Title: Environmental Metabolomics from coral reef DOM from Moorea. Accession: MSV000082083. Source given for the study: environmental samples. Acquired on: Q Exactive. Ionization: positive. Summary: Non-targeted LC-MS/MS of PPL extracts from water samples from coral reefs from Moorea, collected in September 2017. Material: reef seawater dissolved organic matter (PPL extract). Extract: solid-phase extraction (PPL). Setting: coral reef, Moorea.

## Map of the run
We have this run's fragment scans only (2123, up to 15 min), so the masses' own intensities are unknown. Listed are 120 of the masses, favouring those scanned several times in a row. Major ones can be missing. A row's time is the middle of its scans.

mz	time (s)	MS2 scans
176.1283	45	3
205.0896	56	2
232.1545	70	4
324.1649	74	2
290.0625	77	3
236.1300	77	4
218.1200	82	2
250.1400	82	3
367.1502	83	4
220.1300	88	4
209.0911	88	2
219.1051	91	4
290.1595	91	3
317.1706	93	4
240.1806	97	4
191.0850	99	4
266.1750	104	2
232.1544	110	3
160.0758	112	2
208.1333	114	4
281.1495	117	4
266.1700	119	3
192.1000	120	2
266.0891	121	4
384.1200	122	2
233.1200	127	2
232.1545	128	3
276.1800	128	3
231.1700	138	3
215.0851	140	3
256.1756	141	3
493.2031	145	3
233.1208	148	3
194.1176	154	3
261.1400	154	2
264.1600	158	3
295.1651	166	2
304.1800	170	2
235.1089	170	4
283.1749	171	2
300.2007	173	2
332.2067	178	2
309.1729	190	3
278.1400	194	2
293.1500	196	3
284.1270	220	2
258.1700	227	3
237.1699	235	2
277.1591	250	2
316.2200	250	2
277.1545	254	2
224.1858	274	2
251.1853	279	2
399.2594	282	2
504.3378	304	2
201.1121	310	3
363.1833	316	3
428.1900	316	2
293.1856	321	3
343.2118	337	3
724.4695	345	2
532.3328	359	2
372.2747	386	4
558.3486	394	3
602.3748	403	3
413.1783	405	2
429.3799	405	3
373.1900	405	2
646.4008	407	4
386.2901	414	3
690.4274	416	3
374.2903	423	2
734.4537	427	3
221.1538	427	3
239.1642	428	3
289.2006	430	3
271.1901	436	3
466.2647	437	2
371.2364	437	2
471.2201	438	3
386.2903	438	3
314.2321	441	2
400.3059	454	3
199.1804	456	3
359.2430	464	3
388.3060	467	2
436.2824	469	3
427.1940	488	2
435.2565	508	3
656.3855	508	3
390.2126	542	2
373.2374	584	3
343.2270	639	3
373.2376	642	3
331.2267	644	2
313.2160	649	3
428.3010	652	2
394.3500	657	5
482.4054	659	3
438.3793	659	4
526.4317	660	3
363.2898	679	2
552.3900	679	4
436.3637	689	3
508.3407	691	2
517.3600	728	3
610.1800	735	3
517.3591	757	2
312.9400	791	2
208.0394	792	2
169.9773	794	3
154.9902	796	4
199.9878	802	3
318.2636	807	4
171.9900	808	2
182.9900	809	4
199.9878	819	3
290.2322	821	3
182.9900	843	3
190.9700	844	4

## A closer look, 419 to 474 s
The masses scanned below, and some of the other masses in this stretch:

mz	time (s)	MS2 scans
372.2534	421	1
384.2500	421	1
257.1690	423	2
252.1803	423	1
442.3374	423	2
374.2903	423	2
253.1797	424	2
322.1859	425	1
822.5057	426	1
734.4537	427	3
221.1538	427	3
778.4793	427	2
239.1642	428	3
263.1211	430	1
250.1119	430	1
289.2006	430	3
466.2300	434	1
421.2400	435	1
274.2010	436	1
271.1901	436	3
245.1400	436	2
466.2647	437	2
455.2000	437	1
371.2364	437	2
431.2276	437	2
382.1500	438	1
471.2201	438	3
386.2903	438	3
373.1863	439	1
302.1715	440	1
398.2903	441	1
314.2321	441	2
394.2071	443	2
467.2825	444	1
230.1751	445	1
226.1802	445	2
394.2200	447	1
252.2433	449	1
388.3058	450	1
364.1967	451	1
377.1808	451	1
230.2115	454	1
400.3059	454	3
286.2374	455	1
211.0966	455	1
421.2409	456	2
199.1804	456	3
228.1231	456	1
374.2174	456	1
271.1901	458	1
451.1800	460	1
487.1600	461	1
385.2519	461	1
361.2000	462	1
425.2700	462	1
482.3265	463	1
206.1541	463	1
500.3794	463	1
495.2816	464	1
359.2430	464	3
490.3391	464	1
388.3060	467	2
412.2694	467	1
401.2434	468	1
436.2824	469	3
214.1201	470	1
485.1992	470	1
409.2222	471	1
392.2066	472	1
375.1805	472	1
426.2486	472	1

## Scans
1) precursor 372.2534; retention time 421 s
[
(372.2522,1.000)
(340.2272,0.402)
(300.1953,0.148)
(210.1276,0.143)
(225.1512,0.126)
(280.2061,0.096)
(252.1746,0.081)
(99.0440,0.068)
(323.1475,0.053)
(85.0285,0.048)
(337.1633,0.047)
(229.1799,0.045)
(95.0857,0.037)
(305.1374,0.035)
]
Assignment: Ion formula probably C23H34NO3+. (p = 0.87).
Peaks: 85.0285 C4H5O2+ | 95.0857 C7H11+ | 99.0440 C5H7O2+ | 210.1276 C15H16N+ | 225.1512 C16H19N+• | 229.1799 C13H25O3+ | 252.1746 C18H22N+ | 280.2061 C20H26N+ loss of C3H8O3 | 300.1953 C19H26NO2+ loss of C4H8O | 340.2272 C22H30NO2+ loss of CH4O | 372.2522 C23H34NO3+ precursor

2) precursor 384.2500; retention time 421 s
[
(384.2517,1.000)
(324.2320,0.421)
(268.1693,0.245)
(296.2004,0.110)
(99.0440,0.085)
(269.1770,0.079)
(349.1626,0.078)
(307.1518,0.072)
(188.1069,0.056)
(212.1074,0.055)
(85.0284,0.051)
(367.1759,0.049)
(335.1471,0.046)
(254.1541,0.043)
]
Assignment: By mass alone: 99.0440 C5H7O2+, 85.0284 C4H5O2+. Formula: undetermined. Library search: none.

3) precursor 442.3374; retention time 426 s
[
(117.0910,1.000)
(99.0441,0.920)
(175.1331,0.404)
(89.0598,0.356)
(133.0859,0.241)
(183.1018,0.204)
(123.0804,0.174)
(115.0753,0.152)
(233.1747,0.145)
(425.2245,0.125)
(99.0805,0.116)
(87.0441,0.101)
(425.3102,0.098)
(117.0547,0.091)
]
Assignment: [M+NH4]+ of C21H44O8; a weak lead is PPG (7), CC(O)COC(C)COC(C)COC(C)COC(C)COC(C)COC(C)CO or something close to it. (p = 0.56).
Peaks: 87.0441 C4H7O2+ | 89.0598 C4H9O2+ | 99.0441 C5H7O2+ | 99.0805 C6H11O+ | 115.0753 C6H11O2+ | 117.0547 C5H9O3+ | 117.0910 C6H13O2+ | 123.0804 C8H11O+ | 133.0859 C6H13O3+ | 175.1331 C9H19O3+ | 183.1018 C10H15O3+ | 233.1747 C12H25O4+ | 425.3102 C21H45O8+ loss of NH3
Structure candidates for C21H44O8 [M+NH4]+, most likely first: PPG (7), CC(O)COC(C)COC(C)COC(C)COC(C)COC(C)COC(C)CO: 0.08 | OCCCOCCCOCCCOCCCOCCCOCCCOCCCO: 0.03 | not listed: 0.89

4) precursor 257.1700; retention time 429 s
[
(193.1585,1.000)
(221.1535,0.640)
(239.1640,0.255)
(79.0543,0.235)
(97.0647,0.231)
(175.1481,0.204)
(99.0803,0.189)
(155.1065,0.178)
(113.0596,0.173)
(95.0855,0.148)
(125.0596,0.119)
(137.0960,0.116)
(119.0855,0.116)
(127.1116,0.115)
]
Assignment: By mass alone: 137.0960 C9H13O+, 127.1116 C8H15O+, 99.0803 C6H11O+, 97.0647 C6H9O+, 95.0855 C7H11+, 79.0543 C6H7+. Formula: undetermined. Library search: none.

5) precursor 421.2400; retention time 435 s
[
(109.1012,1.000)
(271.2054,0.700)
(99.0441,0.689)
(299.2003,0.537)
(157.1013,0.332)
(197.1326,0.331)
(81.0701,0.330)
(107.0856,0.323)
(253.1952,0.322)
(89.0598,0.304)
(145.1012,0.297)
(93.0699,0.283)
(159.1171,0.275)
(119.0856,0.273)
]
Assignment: By mass alone: 159.1171 C12H15+, 157.1013 C12H13+, 145.1012 C11H13+, 119.0856 C9H11+, 109.1012 C8H13+, 107.0856 C8H11+, 99.0441 C5H7O2+, 93.0699 C7H9+, 89.0598 C4H9O2+, 81.0701 C6H9+. Formula: undetermined. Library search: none.

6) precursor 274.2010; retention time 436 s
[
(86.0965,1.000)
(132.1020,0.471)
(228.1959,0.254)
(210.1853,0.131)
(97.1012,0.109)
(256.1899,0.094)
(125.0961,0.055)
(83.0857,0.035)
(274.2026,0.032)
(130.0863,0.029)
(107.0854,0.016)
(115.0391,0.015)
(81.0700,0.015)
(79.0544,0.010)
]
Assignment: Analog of 3-hydroxypentanoyl leucine (CCC(O)CC(=O)NC(CC(C)C)C(=O)O); mass difference +42.0470, +C3H6. That gives C14H27NO4 ([M+H]+).
Peaks: 86.0965 C5H12N+ | 97.1012 C7H13+ | 125.0961 C8H13O+ | 130.0863 C6H12NO2+ | 132.1020 C6H14NO2+ | 210.1853 C13H24NO+ loss of CH2O2 + H2O | 228.1959 C13H26NO2+ loss of CH2O2 | 256.1899 C14H26NO3+ loss of H2O | 274.2026 C14H28NO4+ precursor

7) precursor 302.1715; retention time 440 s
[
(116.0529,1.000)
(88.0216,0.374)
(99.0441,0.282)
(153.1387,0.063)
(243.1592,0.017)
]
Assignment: By mass alone: 153.1387 C9H17N2+, 99.0441 C5H7O2+. Tentative formulas, best first: C14H28N3S2+, score 0.09. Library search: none.

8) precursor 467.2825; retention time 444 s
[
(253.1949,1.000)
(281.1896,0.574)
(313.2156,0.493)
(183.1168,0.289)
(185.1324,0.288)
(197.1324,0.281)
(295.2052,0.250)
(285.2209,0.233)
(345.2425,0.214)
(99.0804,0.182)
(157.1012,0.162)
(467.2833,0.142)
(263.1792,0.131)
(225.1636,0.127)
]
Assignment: By mass alone: 157.1012 C12H13+, 99.0804 C6H11O+. Formula: undetermined. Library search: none.

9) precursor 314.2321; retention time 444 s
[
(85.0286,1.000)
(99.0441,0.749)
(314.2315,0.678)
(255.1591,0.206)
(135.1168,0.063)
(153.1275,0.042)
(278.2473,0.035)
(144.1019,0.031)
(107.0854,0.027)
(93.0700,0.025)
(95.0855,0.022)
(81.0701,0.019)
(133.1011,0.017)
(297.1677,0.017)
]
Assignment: CAR 10:1, C17H31NO4, [M+H]+; acylcarnitine by its class-specific fragments.
Peaks: 85.0286 C4H5O2+ | 99.0441 C5H7O2+ | 135.1168 C10H15+ | 153.1275 C10H17O+ | 255.1591 C14H23O4+ loss of C3H9N | 314.2315 C17H32NO4+ precursor

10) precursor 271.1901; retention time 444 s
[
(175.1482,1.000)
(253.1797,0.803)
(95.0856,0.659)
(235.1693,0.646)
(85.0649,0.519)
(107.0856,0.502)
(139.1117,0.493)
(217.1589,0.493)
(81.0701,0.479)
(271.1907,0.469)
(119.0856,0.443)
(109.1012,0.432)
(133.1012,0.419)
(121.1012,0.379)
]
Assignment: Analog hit: Verrucarol | CC1=CC2OC3CC(O)C(C)(C2(CO)CC1)C31CO1 | [M+H]+ | delta +4.0313 | +H4. Likely C15H26O4, observed as [M+H]+. The formula is firmer than the structure.
Peaks: 81.0701 C6H9+ | 95.0856 C7H11+ | 107.0856 C8H11+ | 109.1012 C8H13+ | 119.0856 C9H11+ | 121.1012 C9H13+ | 133.1012 C10H13+ | 139.1117 C9H15O+ | 175.1482 C13H19+ | 217.1589 C15H21O+ loss of 3 H2O | 235.1693 C15H23O2+ loss of 2 H2O | 253.1797 C15H25O3+ loss of H2O | 271.1907 C15H27O4+ precursor

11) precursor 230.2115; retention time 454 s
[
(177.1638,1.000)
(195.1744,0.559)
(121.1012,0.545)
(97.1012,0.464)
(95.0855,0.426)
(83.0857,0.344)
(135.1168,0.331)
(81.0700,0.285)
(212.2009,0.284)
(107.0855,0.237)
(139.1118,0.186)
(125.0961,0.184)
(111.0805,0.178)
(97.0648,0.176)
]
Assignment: Likely formula C13H27NO2 ([M+H]+, ion C13H28NO2+). (p = 0.79). Class: Fatty Acyls.
Peaks: 81.0700 C6H9+ | 83.0857 C6H11+ | 95.0855 C7H11+ | 97.0648 C6H9O+ | 97.1012 C7H13+ | 107.0855 C8H11+ | 111.0805 C7H11O+ | 121.1012 C9H13+ | 125.0961 C8H13O+ | 135.1168 C10H15+ | 177.1638 C13H21+ loss of 2 H2O + NH3 | 195.1744 C13H23O+ loss of H2O + NH3 | 212.2009 C13H26NO+ loss of H2O
Structure candidates for C13H27NO2 [M+H]+, most likely first: NC(=O)CCCCCCCCCCCCO (in silico): 0.07 | 13-amino-tridecanoic acid, NCCCCCCCCCCCCC(=O)O: 0.05 | 12-aminotridecanoic acid, CC(N)CCCCCCCCCCC(=O)O: 0.05 | not listed: 0.83

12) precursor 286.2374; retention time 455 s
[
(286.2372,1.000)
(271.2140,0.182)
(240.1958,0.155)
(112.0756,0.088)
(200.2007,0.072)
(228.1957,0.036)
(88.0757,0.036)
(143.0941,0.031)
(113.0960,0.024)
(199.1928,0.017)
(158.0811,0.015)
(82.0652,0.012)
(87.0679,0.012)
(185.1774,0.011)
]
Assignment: Ion formula probably C16H32NO3+. (p = 0.75).
Peaks: 82.0652 C5H8N+ | 88.0757 C4H10NO+ | 112.0756 C6H10NO+ | 113.0960 C7H13O+ | 158.0811 C7H12NO3+ | 200.2007 C12H26NO+ loss of C4H6O2 | 228.1957 C13H26NO2+ loss of C3H6O | 240.1958 C14H26NO2+ loss of C2H6O | 286.2372 C16H32NO3+ precursor

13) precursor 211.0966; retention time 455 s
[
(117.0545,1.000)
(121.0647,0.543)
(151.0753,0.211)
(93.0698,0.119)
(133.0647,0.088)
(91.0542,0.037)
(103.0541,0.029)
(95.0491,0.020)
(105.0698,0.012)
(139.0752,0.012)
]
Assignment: Likely formula C11H14O4 ([M+H]+, ion C11H15O4+). (p = 0.99). Class: Phenol ethers.
Peaks: 93.0698 C7H9+ | 117.0545 C5H9O3+ loss of C6H6O | 121.0647 C8H9O+ loss of C3H6O3 | 133.0647 C9H9O+ loss of C2H6O3 | 151.0753 C9H11O2+ loss of C2H4O2

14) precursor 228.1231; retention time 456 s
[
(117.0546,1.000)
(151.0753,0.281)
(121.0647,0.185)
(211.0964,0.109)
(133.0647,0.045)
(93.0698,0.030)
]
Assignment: Comes out with scan 13, and together they fit one molecule, C11H14O4, as [M+H]+ there and [M+NH4]+ here. That would make the ion C11H18NO4+.
Peaks: 117.0546 C5H9O3+ | 121.0647 C8H9O+ | 133.0647 C9H9O+ | 151.0753 C9H11O2+ loss of C2H7NO2 | 211.0964 C11H15O4+ loss of NH3

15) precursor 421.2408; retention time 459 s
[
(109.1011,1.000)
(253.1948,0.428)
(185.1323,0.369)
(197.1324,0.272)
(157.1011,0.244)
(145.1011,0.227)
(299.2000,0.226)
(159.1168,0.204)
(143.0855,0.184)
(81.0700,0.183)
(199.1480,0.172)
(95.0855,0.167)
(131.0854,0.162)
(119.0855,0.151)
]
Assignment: By mass alone: 159.1168 C12H15+, 157.1011 C12H13+, 145.1011 C11H13+, 143.0855 C11H11+, 131.0854 C10H11+, 119.0855 C9H11+, 109.1011 C8H13+, 95.0855 C7H11+, 81.0700 C6H9+. Tentative formulas, best first: C24H37O4S+, score 0.45. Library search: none.

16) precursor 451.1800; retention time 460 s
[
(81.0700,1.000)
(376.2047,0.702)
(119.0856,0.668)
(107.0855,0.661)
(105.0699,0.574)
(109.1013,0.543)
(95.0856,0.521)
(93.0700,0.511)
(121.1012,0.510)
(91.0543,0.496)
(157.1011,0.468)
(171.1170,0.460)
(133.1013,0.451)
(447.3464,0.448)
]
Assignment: By mass alone: 171.1170 C13H15+, 157.1011 C12H13+, 133.1013 C10H13+, 121.1012 C9H13+, 119.0856 C9H11+, 109.1013 C8H13+, 107.0855 C8H11+, 105.0699 C8H9+, 95.0856 C7H11+, 93.0700 C7H9+, 91.0543 C7H7+, 81.0700 C6H9+. Formula: undetermined. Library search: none.

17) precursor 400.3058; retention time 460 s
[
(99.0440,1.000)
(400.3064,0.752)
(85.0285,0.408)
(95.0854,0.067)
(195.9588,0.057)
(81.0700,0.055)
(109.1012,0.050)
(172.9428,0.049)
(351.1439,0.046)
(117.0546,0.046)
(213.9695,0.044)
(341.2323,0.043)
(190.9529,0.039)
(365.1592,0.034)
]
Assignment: Lipid: CAR 15:1;O (C22H41NO5, [M+H]+).
Peaks: 81.0700 C6H9+ | 85.0285 C4H5O2+ | 95.0854 C7H11+ | 99.0440 C5H7O2+ | 109.1012 C8H13+ | 117.0546 C5H9O3+ | 341.2323 C19H33O5+ loss of C3H9N | 400.3064 C22H42NO5+ precursor

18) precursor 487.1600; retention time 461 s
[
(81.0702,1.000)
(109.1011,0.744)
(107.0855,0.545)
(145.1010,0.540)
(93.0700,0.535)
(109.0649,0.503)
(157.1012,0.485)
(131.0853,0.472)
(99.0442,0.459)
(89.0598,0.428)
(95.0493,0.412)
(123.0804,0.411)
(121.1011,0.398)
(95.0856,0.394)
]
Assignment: By mass alone: 157.1012 C12H13+, 145.1010 C11H13+, 131.0853 C10H11+, 123.0804 C8H11O+, 121.1011 C9H13+, 109.1011 C8H13+, 109.0649 C7H9O+, 107.0855 C8H11+, 99.0442 C5H7O2+, 95.0856 C7H11+, 95.0493 C6H7O+, 93.0700 C7H9+, 89.0598 C4H9O2+, 81.0702 C6H9+. Formula: undetermined. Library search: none.

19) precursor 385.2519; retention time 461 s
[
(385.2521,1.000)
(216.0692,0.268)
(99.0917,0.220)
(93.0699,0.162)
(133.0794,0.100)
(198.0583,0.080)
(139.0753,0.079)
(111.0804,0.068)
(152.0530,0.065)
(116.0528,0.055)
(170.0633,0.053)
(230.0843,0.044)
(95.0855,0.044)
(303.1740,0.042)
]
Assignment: Ion formula probably C20H37N2O3S+. (p = 0.63).
Peaks: 93.0699 C7H9+ | 95.0855 C7H11+ | 99.0917 C5H11N2+ | 111.0804 C7H11O+ | 116.0528 C5H10NS+ | 133.0794 C5H13N2S+ | 139.0753 C8H11O2+ | 152.0530 C8H10NS+ | 170.0633 C8H12NOS+ | 198.0583 C9H12NO2S+ | 216.0692 C9H14NO3S+ | 230.0843 C10H16NO3S+ | 303.1740 C14H27N2O3S+ loss of C6H10 | 385.2521 C20H37N2O3S+ precursor

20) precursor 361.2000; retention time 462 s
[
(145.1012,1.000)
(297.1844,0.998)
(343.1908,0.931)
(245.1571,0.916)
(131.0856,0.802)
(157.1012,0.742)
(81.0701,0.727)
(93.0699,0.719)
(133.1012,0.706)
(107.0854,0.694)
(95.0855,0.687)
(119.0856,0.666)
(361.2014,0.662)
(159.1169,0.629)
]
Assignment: Composition C21H29O5+; not identified further. (p = 1.00).
Peaks: 81.0701 C6H9+ | 93.0699 C7H9+ | 95.0855 C7H11+ | 107.0854 C8H11+ | 119.0856 C9H11+ | 131.0856 C10H11+ | 133.1012 C10H13+ | 145.1012 C11H13+ | 157.1012 C12H13+ | 159.1169 C12H15+ | 297.1844 C20H25O2+ loss of CH2O2 + H2O | 343.1908 C21H27O4+ loss of H2O | 361.2014 C21H29O5+ precursor

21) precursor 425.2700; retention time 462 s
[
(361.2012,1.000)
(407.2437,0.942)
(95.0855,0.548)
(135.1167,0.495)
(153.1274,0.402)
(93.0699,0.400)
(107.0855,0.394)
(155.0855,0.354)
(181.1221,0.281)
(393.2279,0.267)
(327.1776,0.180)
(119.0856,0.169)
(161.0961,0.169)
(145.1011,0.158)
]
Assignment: By mass alone: 155.0855 C12H11+, 153.1274 C10H17O+, 145.1011 C11H13+, 135.1167 C10H15+, 119.0856 C9H11+, 107.0855 C8H11+, 95.0855 C7H11+, 93.0699 C7H9+. Formula: undetermined. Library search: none.

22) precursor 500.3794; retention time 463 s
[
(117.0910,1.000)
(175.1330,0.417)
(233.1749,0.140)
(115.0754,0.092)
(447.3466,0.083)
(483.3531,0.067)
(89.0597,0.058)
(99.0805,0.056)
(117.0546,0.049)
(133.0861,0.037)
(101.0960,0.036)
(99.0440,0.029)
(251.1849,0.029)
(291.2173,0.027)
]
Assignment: [M+NH4]+ of C24H50O9, probably PPG (8), CC(O)COC(C)COC(C)COC(C)COC(C)COC(C)COC(C)COC(C)CO. (p = 0.75). Class: Organooxygen compounds.
Peaks: 89.0597 C4H9O2+ from *COC(C)CO | 99.0805 C6H11O+ | 115.0754 C6H11O2+ | 117.0546 C5H9O3+ | 117.0910 C6H13O2+ | 175.1330 C9H19O3+ | 233.1749 C12H25O4+ | 483.3531 C24H51O9+ loss of NH3
Structure candidates for C24H50O9 [M+NH4]+, most likely first: PPG (8), CC(O)COC(C)COC(C)COC(C)COC(C)COC(C)COC(C)COC(C)CO: 0.75 | OCCCOCCCOCCCOCCCOCCCOCCCOCCCOCCCO: 0.05 | CC(O)COC(C)COC(C)COC(C)COCC(C)OCC(C)OCC(C)OCC(C)O: 0.04 | not listed: 0.16

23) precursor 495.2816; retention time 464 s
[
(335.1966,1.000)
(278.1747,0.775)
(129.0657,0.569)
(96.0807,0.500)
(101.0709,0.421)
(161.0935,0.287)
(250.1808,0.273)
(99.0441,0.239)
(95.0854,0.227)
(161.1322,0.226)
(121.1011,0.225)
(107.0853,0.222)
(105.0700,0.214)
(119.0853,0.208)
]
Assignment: By mass alone: 161.1322 C12H17+, 129.0657 C5H9N2O2+, 121.1011 C9H13+, 119.0853 C9H11+, 107.0853 C8H11+, 105.0700 C8H9+, 101.0709 C4H9N2O+, 99.0441 C5H7O2+, 96.0807 C6H10N+, 95.0854 C7H11+. Tentative formulas, best first: C24H39N4O7+, score 0.11. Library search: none.

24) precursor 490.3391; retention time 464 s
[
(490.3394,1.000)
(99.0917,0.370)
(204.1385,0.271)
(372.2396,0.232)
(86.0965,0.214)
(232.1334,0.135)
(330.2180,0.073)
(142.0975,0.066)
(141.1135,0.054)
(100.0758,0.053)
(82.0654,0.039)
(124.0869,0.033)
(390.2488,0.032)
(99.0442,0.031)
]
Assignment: Likely formula C26H43N5O4 ([M+H]+, ion C26H44N5O4+). (p = 0.82). Class: Carboxylic acids and derivatives.
Peaks: 82.0654 C5H8N+ | 86.0965 C5H12N+ | 99.0442 C5H7O2+ | 99.0917 C5H11N2+ | 100.0758 C5H10NO+ | 124.0869 C6H10N3+ | 141.1135 C6H13N4+ | 142.0975 C6H12N3O+ | 204.1385 C13H18NO+ | 232.1334 C14H18NO2+ | 330.2180 C19H28N3O2+ | 372.2396 C20H30N5O2+ | 390.2488 C20H32N5O3+ | 490.3394 C26H44N5O4+ precursor

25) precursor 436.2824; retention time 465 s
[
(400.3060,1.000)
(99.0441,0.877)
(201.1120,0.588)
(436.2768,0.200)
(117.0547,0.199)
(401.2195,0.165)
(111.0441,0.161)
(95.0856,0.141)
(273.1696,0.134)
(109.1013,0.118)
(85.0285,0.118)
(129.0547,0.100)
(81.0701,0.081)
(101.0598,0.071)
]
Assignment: Losses from the precursor: HCl to 400.3060. By mass alone: 129.0547 C6H9O3+, 117.0547 C5H9O3+, 111.0441 C6H7O2+, 109.1013 C8H13+, 101.0598 C5H9O2+, 99.0441 C5H7O2+, 95.0856 C7H11+, 85.0285 C4H5O2+, 81.0701 C6H9+. Formula: undetermined. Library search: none.

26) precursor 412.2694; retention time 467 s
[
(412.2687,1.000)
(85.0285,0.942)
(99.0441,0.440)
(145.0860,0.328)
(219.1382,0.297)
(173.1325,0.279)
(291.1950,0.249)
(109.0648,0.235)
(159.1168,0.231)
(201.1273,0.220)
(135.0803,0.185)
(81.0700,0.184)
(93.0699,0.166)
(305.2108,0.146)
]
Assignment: acylcarnitine; CAR 15:3;O2; C22H37NO6; [M+H]+.
Peaks: 81.0700 C6H9+ | 85.0285 C4H5O2+ | 93.0699 C7H9+ | 99.0441 C5H7O2+ | 109.0648 C7H9O+ | 135.0803 C9H11O+ | 145.0860 C7H13O3+ | 159.1168 C12H15+ | 173.1325 C13H17+ | 201.1273 C14H17O+ | 219.1382 C14H19O2+ | 291.1950 C18H27O3+ | 305.2108 C19H29O3+ | 412.2687 C22H38NO6+ precursor

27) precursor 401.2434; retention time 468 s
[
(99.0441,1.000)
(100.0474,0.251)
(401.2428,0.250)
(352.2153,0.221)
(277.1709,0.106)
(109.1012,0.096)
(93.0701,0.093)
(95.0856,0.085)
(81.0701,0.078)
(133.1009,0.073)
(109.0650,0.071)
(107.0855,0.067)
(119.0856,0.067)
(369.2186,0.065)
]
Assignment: Ion formula probably C23H33N2O4+. This ion alone may not settle the call. (p = 0.51).
Peaks: 81.0701 C6H9+ | 93.0701 C7H9+ | 95.0856 C7H11+ | 99.0441 C5H7O2+ | 107.0855 C8H11+ | 109.0650 C7H9O+ | 109.1012 C8H13+ | 119.0856 C9H11+ | 133.1009 C10H13+ | 352.2153 C22H28N2O2+• | 369.2186 C22H29N2O3+ loss of CH4O | 401.2428 C23H33N2O4+ precursor

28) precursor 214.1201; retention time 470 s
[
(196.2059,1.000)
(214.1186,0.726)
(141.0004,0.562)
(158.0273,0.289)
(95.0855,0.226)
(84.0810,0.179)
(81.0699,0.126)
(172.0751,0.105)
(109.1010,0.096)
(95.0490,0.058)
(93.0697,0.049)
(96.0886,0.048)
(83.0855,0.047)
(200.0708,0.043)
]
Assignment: By mass alone: 109.1010 C8H13+, 95.0855 C7H11+, 95.0490 C6H7O+, 84.0810 C5H10N+, 81.0699 C6H9+. Formula: undetermined. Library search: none.

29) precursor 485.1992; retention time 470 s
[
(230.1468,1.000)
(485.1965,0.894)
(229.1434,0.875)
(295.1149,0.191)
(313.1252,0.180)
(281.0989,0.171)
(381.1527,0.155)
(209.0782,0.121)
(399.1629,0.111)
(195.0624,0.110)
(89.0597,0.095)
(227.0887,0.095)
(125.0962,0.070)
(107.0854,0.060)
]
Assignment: Likely formula C21H34O11 ([M+Na]+, ion C21H34NaO11+). (p = 0.99). Class: Carboxylic acids and derivatives.
Peaks: 89.0597 C4H9O2+ | 107.0854 C8H11+ | 125.0962 C8H13O+ | 195.0624 C8H12NaO4+ | 209.0782 C9H14NaO4+ | 227.0887 C9H16NaO5+ | 229.1434 C12H21O4+ | 281.0989 C12H18NaO6+ | 295.1149 C13H20NaO6+ | 313.1252 C13H22NaO7+ | 381.1527 C17H26NaO8+ | 399.1629 C17H28NaO9+ loss of C4H6O2 | 485.1965 C21H34NaO11+ precursor

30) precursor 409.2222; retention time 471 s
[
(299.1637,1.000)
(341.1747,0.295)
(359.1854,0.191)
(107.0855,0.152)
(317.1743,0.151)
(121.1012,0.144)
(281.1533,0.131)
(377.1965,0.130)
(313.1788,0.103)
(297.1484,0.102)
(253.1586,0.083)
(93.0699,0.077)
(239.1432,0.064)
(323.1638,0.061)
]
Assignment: Likely formula C22H32O7 ([M+H]+, ion C22H33O7+). (p = 0.98).
Peaks: 93.0699 C7H9+ | 107.0855 C8H11+ | 121.1012 C9H13+ | 281.1533 C19H21O2+ | 297.1484 C19H21O3+ | 299.1637 C19H23O3+ | 313.1788 C20H25O3+ | 317.1743 C19H25O4+ loss of C3H8O3 | 323.1638 C21H23O3+ | 341.1747 C21H25O4+ | 359.1854 C21H27O5+ | 377.1965 C21H29O6+ loss of CH4O

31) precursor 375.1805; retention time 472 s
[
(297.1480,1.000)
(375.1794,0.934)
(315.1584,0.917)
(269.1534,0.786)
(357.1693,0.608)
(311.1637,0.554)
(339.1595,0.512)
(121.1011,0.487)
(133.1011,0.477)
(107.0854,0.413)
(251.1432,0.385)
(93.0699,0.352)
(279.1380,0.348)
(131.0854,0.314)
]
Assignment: Composition C21H27O6+; not identified further. (p = 1.00).
Peaks: 93.0699 C7H9+ | 107.0854 C8H11+ | 121.1011 C9H13+ | 131.0854 C10H11+ | 133.1011 C10H13+ | 251.1432 C18H19O+ | 269.1534 C18H21O2+ | 279.1380 C19H19O2+ | 297.1480 C19H21O3+ loss of C2H6O3 | 311.1637 C20H23O3+ loss of CH2O2 + H2O | 315.1584 C19H23O4+ loss of C2H4O2 | 339.1595 C21H23O4+ loss of 2 H2O | 357.1693 C21H25O5+ loss of H2O | 375.1794 C21H27O6+ precursor

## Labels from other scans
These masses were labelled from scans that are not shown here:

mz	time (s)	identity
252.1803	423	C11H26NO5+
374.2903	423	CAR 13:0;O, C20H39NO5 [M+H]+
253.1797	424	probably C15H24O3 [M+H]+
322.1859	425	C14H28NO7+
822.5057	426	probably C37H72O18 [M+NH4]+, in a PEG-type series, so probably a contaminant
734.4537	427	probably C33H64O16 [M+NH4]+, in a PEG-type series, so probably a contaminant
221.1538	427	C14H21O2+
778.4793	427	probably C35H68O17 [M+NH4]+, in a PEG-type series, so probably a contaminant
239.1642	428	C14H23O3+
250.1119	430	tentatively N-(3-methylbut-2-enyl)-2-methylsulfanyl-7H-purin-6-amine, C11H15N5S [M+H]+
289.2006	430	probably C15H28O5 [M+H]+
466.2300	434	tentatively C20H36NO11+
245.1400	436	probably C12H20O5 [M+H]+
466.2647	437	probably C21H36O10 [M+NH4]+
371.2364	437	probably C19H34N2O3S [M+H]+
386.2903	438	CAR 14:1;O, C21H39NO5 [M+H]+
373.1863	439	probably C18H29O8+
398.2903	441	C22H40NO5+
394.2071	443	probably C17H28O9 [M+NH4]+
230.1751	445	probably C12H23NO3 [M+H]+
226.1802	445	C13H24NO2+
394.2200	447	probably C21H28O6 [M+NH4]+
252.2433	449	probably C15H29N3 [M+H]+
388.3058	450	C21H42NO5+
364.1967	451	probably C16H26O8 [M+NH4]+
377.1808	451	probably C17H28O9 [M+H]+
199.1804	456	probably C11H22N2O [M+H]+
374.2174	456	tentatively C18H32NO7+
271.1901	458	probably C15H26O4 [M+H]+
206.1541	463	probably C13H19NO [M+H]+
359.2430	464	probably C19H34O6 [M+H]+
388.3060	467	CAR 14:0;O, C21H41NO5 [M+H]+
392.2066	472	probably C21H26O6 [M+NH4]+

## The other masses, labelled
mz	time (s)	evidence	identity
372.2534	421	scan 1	tentatively C23H34NO3+
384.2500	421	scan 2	unassigned
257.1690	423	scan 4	unassigned
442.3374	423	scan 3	tentatively PPG (7) or an isomer, C21H44O8 [M+NH4]+, usually a lab contaminant
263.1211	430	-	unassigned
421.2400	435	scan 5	unassigned
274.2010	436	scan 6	probably C14H27NO4 [M+H]+
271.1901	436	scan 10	probably C15H26O4 [M+H]+
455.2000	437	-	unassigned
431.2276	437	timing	probably [M+H-H2O]+ of the molecule that gives 466.2647 (C21H36O10)
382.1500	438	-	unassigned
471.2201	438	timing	probably [M+Na]+ of the molecule that gives 466.2647 (C21H36O10)
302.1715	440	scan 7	unassigned
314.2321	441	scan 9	CAR 10:1, C17H31NO4 [M+H]+
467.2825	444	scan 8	unassigned
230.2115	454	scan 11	probably C13H27NO2 [M+H]+
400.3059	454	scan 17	CAR 15:1;O, C22H41NO5 [M+H]+
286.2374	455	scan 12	tentatively C16H32NO3+
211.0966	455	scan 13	probably C11H14O4 [M+H]+
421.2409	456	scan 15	unassigned
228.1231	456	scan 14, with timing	probably [M+NH4]+ of the molecule that gives 211.0966 (C11H14O4)
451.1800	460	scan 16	unassigned
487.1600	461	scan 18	unassigned
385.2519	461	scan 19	tentatively C20H37N2O3S+
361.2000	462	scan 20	C21H29O5+
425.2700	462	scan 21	unassigned
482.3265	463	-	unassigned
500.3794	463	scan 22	likely PPG (8), C24H50O9 [M+NH4]+, usually a lab contaminant
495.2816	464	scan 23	unassigned
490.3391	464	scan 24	probably C26H43N5O4 [M+H]+
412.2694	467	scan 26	CAR 15:3;O2, C22H37NO6 [M+H]+
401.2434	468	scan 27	tentatively C23H33N2O4+
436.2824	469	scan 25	unassigned
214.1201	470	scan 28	unassigned
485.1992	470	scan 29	probably C21H34O11 [M+Na]+
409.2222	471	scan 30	probably C22H32O7 [M+H]+
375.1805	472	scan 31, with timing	probably [M+H]+ of the molecule that gives 392.2066 (C21H26O6)
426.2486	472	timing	probably [M+NH4]+ of the molecule that gives 409.2222 (C22H32O7)

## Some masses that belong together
- At 437 s, 3 masses probably come from one molecule, C21H36O10: 466.2647 [M+NH4]+, 471.2201 [M+Na]+ and 431.2276 [M+H-H2O]+.
- At 455 s, 2 masses probably come from one molecule, C11H14O4: 211.0966 [M+H]+ and 228.1231 [M+NH4]+.
- At 471 s, 2 masses probably come from one molecule, C22H32O7: 409.2222 [M+H]+ and 426.2486 [M+NH4]+.
- At 472 s, 2 masses probably come from one molecule, C21H26O6: 392.2066 [M+NH4]+ and 375.1805 [M+H]+.